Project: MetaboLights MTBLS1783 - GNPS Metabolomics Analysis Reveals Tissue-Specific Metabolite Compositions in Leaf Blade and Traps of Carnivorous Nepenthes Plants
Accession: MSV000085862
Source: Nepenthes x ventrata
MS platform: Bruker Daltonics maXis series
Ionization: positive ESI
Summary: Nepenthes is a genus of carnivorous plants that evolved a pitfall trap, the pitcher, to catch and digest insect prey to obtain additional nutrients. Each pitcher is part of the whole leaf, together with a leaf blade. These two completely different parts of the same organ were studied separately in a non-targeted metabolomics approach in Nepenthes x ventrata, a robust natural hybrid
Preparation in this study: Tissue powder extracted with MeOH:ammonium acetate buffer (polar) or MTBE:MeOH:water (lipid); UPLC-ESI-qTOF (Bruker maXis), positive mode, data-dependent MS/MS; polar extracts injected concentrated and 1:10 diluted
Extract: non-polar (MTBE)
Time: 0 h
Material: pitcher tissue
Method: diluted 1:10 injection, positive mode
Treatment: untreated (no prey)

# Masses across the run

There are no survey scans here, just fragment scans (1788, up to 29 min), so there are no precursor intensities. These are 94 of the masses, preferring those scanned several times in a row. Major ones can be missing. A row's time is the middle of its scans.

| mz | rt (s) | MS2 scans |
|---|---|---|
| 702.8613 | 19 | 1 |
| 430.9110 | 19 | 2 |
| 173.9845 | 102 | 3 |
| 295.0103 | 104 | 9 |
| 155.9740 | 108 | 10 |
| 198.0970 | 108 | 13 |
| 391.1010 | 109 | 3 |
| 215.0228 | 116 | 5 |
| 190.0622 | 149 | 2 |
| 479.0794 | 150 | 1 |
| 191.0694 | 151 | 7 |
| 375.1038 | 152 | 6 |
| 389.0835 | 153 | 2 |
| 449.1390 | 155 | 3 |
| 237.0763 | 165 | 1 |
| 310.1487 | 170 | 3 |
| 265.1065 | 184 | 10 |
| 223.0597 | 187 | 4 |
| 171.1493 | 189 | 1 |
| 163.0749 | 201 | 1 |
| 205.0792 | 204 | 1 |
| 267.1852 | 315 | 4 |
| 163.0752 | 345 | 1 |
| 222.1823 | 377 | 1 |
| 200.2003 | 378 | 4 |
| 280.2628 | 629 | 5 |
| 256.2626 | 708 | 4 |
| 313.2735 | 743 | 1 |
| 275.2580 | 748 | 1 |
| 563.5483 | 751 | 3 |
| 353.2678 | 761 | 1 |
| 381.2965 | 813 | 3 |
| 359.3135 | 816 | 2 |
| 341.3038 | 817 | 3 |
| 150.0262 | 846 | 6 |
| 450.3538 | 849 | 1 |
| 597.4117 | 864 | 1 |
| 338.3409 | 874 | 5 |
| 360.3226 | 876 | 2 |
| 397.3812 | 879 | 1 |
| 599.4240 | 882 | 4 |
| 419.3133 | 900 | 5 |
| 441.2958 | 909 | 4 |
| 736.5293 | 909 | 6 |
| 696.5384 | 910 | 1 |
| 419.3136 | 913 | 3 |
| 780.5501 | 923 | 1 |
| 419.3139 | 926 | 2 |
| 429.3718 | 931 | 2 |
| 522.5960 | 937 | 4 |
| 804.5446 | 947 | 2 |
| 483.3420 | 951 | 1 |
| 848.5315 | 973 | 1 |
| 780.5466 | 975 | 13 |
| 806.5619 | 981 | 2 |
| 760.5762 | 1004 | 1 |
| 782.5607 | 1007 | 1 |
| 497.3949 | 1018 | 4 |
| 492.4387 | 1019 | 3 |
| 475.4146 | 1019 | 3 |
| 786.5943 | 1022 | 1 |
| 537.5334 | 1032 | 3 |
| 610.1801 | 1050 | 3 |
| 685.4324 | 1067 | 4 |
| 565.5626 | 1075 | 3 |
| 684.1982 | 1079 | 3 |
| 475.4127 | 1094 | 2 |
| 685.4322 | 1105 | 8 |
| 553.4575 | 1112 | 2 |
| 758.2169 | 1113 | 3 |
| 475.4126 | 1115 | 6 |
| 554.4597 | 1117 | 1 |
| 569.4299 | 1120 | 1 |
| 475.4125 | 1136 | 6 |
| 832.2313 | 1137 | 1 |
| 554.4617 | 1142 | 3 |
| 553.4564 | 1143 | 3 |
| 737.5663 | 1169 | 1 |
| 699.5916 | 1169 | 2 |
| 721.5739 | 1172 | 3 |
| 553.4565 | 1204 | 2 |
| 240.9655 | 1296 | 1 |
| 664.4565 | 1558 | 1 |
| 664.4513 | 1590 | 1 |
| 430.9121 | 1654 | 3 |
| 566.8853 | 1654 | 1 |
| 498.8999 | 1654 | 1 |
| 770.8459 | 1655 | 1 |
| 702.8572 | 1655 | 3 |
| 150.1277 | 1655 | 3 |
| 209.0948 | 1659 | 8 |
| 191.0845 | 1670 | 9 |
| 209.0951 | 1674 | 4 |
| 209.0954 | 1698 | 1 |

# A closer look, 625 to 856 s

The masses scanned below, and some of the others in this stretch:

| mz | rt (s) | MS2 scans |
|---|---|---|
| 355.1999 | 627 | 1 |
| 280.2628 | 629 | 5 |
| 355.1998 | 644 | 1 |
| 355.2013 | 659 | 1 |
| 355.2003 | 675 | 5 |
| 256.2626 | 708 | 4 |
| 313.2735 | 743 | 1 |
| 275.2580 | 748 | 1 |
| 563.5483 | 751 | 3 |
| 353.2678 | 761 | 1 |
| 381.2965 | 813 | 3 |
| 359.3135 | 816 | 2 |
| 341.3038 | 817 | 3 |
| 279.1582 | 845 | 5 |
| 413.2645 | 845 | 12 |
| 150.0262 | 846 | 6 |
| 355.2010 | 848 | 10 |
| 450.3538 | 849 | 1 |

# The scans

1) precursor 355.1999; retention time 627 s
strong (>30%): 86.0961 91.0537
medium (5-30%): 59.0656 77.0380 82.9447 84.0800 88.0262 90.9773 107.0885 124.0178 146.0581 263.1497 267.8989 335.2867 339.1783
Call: Tentative composition C21H27N2O3+. A better scan would help confirm this. Estimated probability 0.74.
Annotated peaks:
  91.0537: C7H7+
  86.0961: C5H12N+
  84.0800: C5H10N+
  77.0380: C6H5+

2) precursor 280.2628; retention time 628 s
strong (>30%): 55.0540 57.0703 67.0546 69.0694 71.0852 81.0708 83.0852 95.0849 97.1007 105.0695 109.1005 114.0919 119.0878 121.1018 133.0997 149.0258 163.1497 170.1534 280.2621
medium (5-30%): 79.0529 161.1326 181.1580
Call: Tentatively the lipid FA 18:2 amide (C18H33NO, [M+H]+). Estimated probability 0.64.
Annotated peaks:
  280.2621: C18H34NO+ precursor
  181.1580: C12H21O+ (loss of C6H13N)
  170.1534: C10H20NO+
  121.1018: C9H13+
  114.0919: C6H12NO+
  109.1005: C8H13+
  105.0695: C8H9+
  97.1007: C7H13+
  95.0849: C7H11+
  83.0852: C6H11+
  71.0852: C5H11+
  69.0694: C5H9+
  67.0546: C5H7+
  57.0703: C4H9+
  55.0540: C4H7+

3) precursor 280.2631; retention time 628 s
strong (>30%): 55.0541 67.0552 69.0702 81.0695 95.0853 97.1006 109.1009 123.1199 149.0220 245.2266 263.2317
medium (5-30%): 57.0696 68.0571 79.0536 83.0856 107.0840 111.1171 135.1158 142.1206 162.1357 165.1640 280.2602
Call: Tentatively the lipid FA 18:2 amide (C18H33NO, [M+H]+). Estimated probability 0.62.
Annotated peaks:
  280.2602: C18H34NO+ precursor
  245.2266: C18H29+ (loss of H2O + NH3)
  165.1640: C12H21+
  135.1158: C10H15+
  111.1171: C8H15+
  109.1009: C8H13+
  97.1006: C7H13+
  95.0853: C7H11+
  83.0856: C6H11+
  81.0695: C6H9+
  79.0536: C6H7+
  69.0702: C5H9+
  57.0696: C4H9+
  55.0541: C4H7+

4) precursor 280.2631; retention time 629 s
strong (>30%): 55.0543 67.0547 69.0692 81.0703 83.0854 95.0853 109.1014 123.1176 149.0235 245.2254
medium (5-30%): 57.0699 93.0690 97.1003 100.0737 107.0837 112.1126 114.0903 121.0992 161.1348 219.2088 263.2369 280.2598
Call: Tentatively the lipid FA 18:2 amide (C18H33NO, [M+H]+). Estimated probability 0.63.
Annotated peaks:
  280.2598: C18H34NO+ precursor
  263.2369: C18H31O+ (loss of NH3)
  245.2254: C18H29+ (loss of H2O + NH3)
  219.2088: C16H27+ (loss of C2H7NO)
  114.0903: C6H12NO+
  112.1126: C7H14N+
  109.1014: C8H13+
  97.1003: C7H13+
  95.0853: C7H11+
  93.0690: C7H9+
  83.0854: C6H11+
  81.0703: C6H9+
  69.0692: C5H9+
  67.0547: C5H7+
  57.0699: C4H9+
  55.0543: C4H7+

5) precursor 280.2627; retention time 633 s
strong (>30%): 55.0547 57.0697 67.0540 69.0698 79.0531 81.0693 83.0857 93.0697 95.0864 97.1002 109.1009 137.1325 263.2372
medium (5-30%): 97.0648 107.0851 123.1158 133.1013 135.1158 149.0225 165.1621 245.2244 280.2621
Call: Tentatively the lipid FA 18:2 amide (C18H33NO, [M+H]+). Estimated probability 0.64.
Annotated peaks:
  280.2621: C18H34NO+ precursor
  263.2372: C18H31O+ (loss of NH3)
  245.2244: C18H29+ (loss of H2O + NH3)
  137.1325: C10H17+
  135.1158: C10H15+
  133.1013: C10H13+
  123.1158: C9H15+
  109.1009: C8H13+
  107.0851: C8H11+
  97.1002: C7H13+
  97.0648: C6H9O+
  93.0697: C7H9+
  83.0857: C6H11+
  81.0693: C6H9+
  79.0531: C6H7+
  69.0698: C5H9+
  67.0540: C5H7+
  57.0697: C4H9+
  55.0547: C4H7+

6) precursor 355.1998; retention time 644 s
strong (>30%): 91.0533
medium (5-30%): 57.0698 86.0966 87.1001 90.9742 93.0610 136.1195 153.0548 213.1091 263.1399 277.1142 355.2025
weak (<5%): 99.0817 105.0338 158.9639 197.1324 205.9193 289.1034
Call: Tentative composition C21H27N2O3+. Estimated probability 0.79.
Annotated peaks:
  355.2025: C21H27N2O3+ precursor
  263.1399: C14H19N2O3+ (loss of C7H8)
  197.1324: C15H17+
  153.0548: C8H9O3+
  105.0338: C7H5O+
  91.0533: C7H7+
  86.0966: C5H12N+
  57.0698: C4H9+

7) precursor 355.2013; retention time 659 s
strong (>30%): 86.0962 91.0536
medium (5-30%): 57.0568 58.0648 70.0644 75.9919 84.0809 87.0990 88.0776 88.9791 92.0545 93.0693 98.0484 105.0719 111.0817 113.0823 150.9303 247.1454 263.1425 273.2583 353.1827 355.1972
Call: Composition C21H27N2O3+; not identified further. A better scan would help confirm this. Estimated probability 0.92.
Annotated peaks:
  355.1972: C21H27N2O3+ precursor
  263.1425: C19H19O+ (loss of C2H8N2O2)
  93.0693: C7H9+
  91.0536: C7H7+
  86.0962: C5H12N+
  84.0809: C5H10N+
  70.0644: C4H8N+
  58.0648: C3H8N+

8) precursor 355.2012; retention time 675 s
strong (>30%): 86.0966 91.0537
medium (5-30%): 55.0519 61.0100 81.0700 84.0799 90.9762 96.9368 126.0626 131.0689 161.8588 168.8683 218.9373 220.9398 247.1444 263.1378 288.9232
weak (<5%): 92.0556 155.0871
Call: Tentative composition C21H27N2O3+. A better scan would help confirm this. Estimated probability 0.82.
Annotated peaks:
  263.1378: C14H19N2O3+ (loss of C7H8)
  247.1444: C14H19N2O2+
  131.0689: C6H11O3+
  91.0537: C7H7+
  86.0966: C5H12N+
  84.0799: C5H10N+
  81.0700: C6H9+

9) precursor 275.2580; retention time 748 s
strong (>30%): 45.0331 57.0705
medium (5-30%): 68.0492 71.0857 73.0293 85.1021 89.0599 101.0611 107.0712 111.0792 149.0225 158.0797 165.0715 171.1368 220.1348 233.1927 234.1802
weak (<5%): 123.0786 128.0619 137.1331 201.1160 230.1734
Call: C16H35O3+; most likely C16H34O3 as [M+H]+. No structure assigned. Estimated probability 0.80. Class: Organooxygen compounds.
Annotated peaks:
  111.0792: C7H11O+
  71.0857: C5H11+
  57.0705: C4H9+
  45.0331: C2H5O+
Candidates for C16H34O3 [M+H]+, with the chance of each:
  2-(2-dodecoxyethoxy)ethanol, CCCCCCCCCCCCOCCOCCO 0.43
  not listed 0.57

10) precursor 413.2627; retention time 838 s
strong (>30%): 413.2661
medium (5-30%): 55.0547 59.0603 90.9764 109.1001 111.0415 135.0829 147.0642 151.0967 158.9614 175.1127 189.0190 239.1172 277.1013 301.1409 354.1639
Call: Tentative composition C24H38NaO4+. A better scan would help confirm this.

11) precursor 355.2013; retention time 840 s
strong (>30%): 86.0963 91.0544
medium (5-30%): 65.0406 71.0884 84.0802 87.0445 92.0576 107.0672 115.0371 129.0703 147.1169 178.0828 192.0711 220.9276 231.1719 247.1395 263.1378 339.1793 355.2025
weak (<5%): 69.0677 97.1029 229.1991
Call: Tentative composition C21H27N2O3+. A better scan would help confirm this. Estimated probability 0.88.
Annotated peaks:
  355.2025: C21H27N2O3+ precursor
  263.1378: C14H19N2O3+ (loss of C7H8)
  147.1169: C11H15+
  129.0703: C10H9+
  91.0544: C7H7+
  87.0445: C4H7O2+
  86.0963: C5H12N+
  84.0802: C5H10N+

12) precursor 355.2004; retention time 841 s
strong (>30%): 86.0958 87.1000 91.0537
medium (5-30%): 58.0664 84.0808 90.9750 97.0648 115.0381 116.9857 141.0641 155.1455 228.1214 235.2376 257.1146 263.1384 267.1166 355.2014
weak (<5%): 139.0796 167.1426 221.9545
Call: Tentative composition C21H27N2O3+. A better scan would help confirm this. Estimated probability 0.88.
Annotated peaks:
  355.2014: C21H27N2O3+ precursor
  263.1384: C14H19N2O3+ (loss of C7H8)
  115.0381: C5H7O3+
  97.0648: C6H9O+
  91.0537: C7H7+
  86.0958: C5H12N+
  84.0808: C5H10N+

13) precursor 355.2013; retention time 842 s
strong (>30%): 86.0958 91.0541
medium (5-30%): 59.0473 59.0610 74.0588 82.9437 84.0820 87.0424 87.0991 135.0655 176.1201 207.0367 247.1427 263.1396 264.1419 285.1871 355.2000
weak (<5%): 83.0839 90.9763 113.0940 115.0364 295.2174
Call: Tentative composition C21H27N2O3+. A better scan would help confirm this. Estimated probability 0.81.
Annotated peaks:
  355.2000: C21H27N2O3+ precursor
  263.1396: C14H19N2O3+ (loss of C7H8)
  247.1427: C14H19N2O2+
  91.0541: C7H7+
  86.0958: C5H12N+
  74.0588: C3H8NO+
  59.0610: C2H7N2+

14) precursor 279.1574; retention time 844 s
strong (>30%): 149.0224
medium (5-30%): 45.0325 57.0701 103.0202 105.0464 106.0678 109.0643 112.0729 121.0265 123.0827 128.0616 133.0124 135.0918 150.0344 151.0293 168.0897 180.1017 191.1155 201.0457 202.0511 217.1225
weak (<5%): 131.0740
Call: Tentatively Diisobutyl phthalate, CC(C)COC(=O)c1ccccc1C(=O)OCC(C)C or a related isomer (C16H22O4, [M+H]+). Estimated probability 0.56.
Annotated peaks:
  217.1225: C14H17O2+ (loss of C2H6O2)
  149.0224: C8H5O3+
  109.0643: C7H9O+
  57.0701: C4H9+
  45.0325: C2H5O+
Candidates for C16H22O4 [M+H]+, with the chance of each:
  Diisobutyl phthalate, CC(C)COC(=O)c1ccccc1C(=O)OCC(C)C 0.07
  Octyl hydrogen phthalate, CCCCCCCCOC(=O)c1ccccc1C(=O)O 0.03
  2-Methyl butyl propyl phthalate, CCCOC(=O)c1ccccc1C(=O)OCC(C)CC 0.03
  not listed 0.87

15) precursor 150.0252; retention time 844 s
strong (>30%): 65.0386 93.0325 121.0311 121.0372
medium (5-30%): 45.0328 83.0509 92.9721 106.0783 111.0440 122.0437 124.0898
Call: By mass alone: 45.0328 C2H5O+. Formula: undetermined. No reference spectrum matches.

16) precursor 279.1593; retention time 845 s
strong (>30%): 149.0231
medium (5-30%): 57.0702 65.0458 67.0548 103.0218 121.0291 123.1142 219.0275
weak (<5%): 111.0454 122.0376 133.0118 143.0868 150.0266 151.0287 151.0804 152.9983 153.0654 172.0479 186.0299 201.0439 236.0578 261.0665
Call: C16H23O4+; most likely C16H22O4 as [M+H]+. No structure assigned. Estimated probability 0.86. Class: Benzene and substituted derivatives.
Annotated peaks:
  149.0231: C8H5O3+
  67.0548: C5H7+
  57.0702: C4H9+

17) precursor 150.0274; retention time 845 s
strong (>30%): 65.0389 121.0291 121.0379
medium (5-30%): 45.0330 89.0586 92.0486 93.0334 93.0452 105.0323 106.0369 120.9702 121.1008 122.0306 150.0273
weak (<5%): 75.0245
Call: By mass alone: 45.0330 C2H5O+. Formula: undetermined. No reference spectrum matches.

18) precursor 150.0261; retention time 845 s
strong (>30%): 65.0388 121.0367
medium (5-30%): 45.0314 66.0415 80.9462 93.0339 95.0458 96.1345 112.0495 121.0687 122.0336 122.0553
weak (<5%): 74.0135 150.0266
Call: Formula: undetermined. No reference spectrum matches.

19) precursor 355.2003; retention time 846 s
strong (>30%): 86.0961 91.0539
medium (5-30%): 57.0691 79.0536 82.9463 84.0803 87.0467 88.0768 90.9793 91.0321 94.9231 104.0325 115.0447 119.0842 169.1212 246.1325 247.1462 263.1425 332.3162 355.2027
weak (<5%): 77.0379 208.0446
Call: Tentative composition C21H27N2O3+. Estimated probability 0.83.
Annotated peaks:
  355.2027: C21H27N2O3+ precursor
  263.1425: C19H19O+ (loss of C2H8N2O2)
  247.1462: C19H19+
  169.1212: C10H17O2+
  119.0842: C9H11+
  91.0539: C7H7+
  86.0961: C5H12N+
  84.0803: C5H10N+
  79.0536: C6H7+
  77.0379: C6H5+
  57.0691: C4H9+

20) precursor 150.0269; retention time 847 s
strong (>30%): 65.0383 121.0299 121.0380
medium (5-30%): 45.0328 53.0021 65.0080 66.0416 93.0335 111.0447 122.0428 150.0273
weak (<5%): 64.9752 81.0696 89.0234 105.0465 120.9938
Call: By mass alone: 45.0328 C2H5O+. Formula: undetermined. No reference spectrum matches.

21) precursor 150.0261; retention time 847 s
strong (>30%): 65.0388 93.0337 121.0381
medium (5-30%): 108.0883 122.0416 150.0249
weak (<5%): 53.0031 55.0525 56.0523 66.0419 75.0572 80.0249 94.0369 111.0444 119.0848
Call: Formula: undetermined. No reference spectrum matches.

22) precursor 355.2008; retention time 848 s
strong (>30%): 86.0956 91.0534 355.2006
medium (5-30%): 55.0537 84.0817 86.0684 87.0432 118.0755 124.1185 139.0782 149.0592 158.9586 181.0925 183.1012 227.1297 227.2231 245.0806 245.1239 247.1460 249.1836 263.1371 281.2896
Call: Tentative composition C21H27N2O3+. Estimated probability 0.85.
Annotated peaks:
  355.2006: C21H27N2O3+ precursor
  263.1371: C14H19N2O3+ (loss of C7H8)
  247.1460: C19H19+
  183.1012: C10H15O3+
  149.0592: C9H9O2+
  91.0534: C7H7+
  87.0432: C4H7O2+
  86.0956: C5H12N+
  55.0537: C4H7+

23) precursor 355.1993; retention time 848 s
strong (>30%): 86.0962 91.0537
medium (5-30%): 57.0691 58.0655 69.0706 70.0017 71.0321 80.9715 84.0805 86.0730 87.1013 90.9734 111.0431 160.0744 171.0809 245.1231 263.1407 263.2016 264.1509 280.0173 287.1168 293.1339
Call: Tentative composition C21H27N2O3+. A better scan would help confirm this. Estimated probability 0.84.
Annotated peaks:
  263.1407: C19H19O+ (loss of C2H8N2O2)
  171.0809: C12H11O+
  160.0744: C10H10NO+
  111.0431: C6H7O2+
  91.0537: C7H7+
  86.0962: C5H12N+
  84.0805: C5H10N+
  69.0706: C5H9+
  58.0655: C3H8N+
  57.0691: C4H9+

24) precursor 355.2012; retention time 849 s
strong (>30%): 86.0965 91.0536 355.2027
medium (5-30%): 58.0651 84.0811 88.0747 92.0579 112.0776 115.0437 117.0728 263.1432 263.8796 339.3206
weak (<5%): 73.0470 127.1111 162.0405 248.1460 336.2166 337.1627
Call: Tentative composition C21H27N2O3+. A better scan would help confirm this. Estimated probability 0.84.
Annotated peaks:
  355.2027: C21H27N2O3+ precursor
  263.1432: C19H19O+ (loss of C2H8N2O2)
  127.1111: C8H15O+
  91.0536: C7H7+
  88.0747: C4H10NO+
  86.0965: C5H12N+
  84.0811: C5H10N+
  58.0651: C3H8N+

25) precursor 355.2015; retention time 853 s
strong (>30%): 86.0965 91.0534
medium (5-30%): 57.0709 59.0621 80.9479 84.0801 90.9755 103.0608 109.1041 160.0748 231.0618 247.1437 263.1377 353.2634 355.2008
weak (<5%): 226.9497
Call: Tentative composition C21H27N2O3+. A better scan would help confirm this. Estimated probability 0.84.
Annotated peaks:
  355.2008: C21H27N2O3+ precursor
  263.1377: C14H19N2O3+ (loss of C7H8)
  247.1437: C14H19N2O2+
  160.0748: C10H10NO+
  91.0534: C7H7+
  86.0965: C5H12N+
  84.0801: C5H10N+

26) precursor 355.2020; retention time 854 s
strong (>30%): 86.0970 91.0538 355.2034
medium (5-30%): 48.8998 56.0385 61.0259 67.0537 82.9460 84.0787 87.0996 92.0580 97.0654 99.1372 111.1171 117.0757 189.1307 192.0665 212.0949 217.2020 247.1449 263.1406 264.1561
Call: Tentative composition C21H27N2O3+. A better scan would help confirm this. Estimated probability 0.86.
Annotated peaks:
  355.2034: C21H27N2O3+ precursor
  263.1406: C19H19O+ (loss of C2H8N2O2)
  247.1449: C14H19N2O2+
  111.1171: C8H15+
  97.0654: C6H9O+
  91.0538: C7H7+
  86.0970: C5H12N+
  67.0537: C5H7+

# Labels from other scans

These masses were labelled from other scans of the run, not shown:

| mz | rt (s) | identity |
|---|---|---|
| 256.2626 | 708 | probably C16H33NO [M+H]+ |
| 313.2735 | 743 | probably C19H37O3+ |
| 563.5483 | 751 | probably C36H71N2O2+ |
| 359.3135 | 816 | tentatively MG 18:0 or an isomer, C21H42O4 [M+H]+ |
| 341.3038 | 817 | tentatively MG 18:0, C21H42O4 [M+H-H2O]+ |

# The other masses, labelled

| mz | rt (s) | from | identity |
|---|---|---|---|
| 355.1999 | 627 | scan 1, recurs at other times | tentatively C21H27N2O3+ (perhaps background, or a peak's tail) |
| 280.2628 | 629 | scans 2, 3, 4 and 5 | tentatively FA 18:2 amide, C18H33NO [M+H]+ |
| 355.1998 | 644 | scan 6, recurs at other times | tentatively C21H27N2O3+ (perhaps background, or a peak's tail) |
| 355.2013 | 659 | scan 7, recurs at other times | probably C21H27N2O3+ (perhaps background, or a peak's tail) |
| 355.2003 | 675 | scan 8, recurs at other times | tentatively C21H27N2O3+ (perhaps background, or a peak's tail) |
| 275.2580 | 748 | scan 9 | probably C16H34O3 [M+H]+ |
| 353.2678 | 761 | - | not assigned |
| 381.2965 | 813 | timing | probably [M+Na]+ of the molecule that gives 359.3135 (tentatively MG 18:0 or an isomer) |
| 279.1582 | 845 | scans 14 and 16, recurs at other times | tentatively Diisobutyl phthalate or an isomer, C16H22O4 [M+H]+, usually a lab contaminant (perhaps background, or a peak's tail) |
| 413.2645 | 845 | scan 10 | tentatively C24H38NaO4+ |
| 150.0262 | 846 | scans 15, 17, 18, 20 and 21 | not assigned |
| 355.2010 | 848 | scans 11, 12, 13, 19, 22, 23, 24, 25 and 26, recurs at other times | tentatively C21H27N2O3+ (perhaps background, or a peak's tail) |
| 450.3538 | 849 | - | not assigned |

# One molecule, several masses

- At 816 s, 2 masses probably come from one molecule, tentatively MG 18:0 or an isomer (C21H42O4): 359.3135 [M+H]+ and 381.2965 [M+Na]+.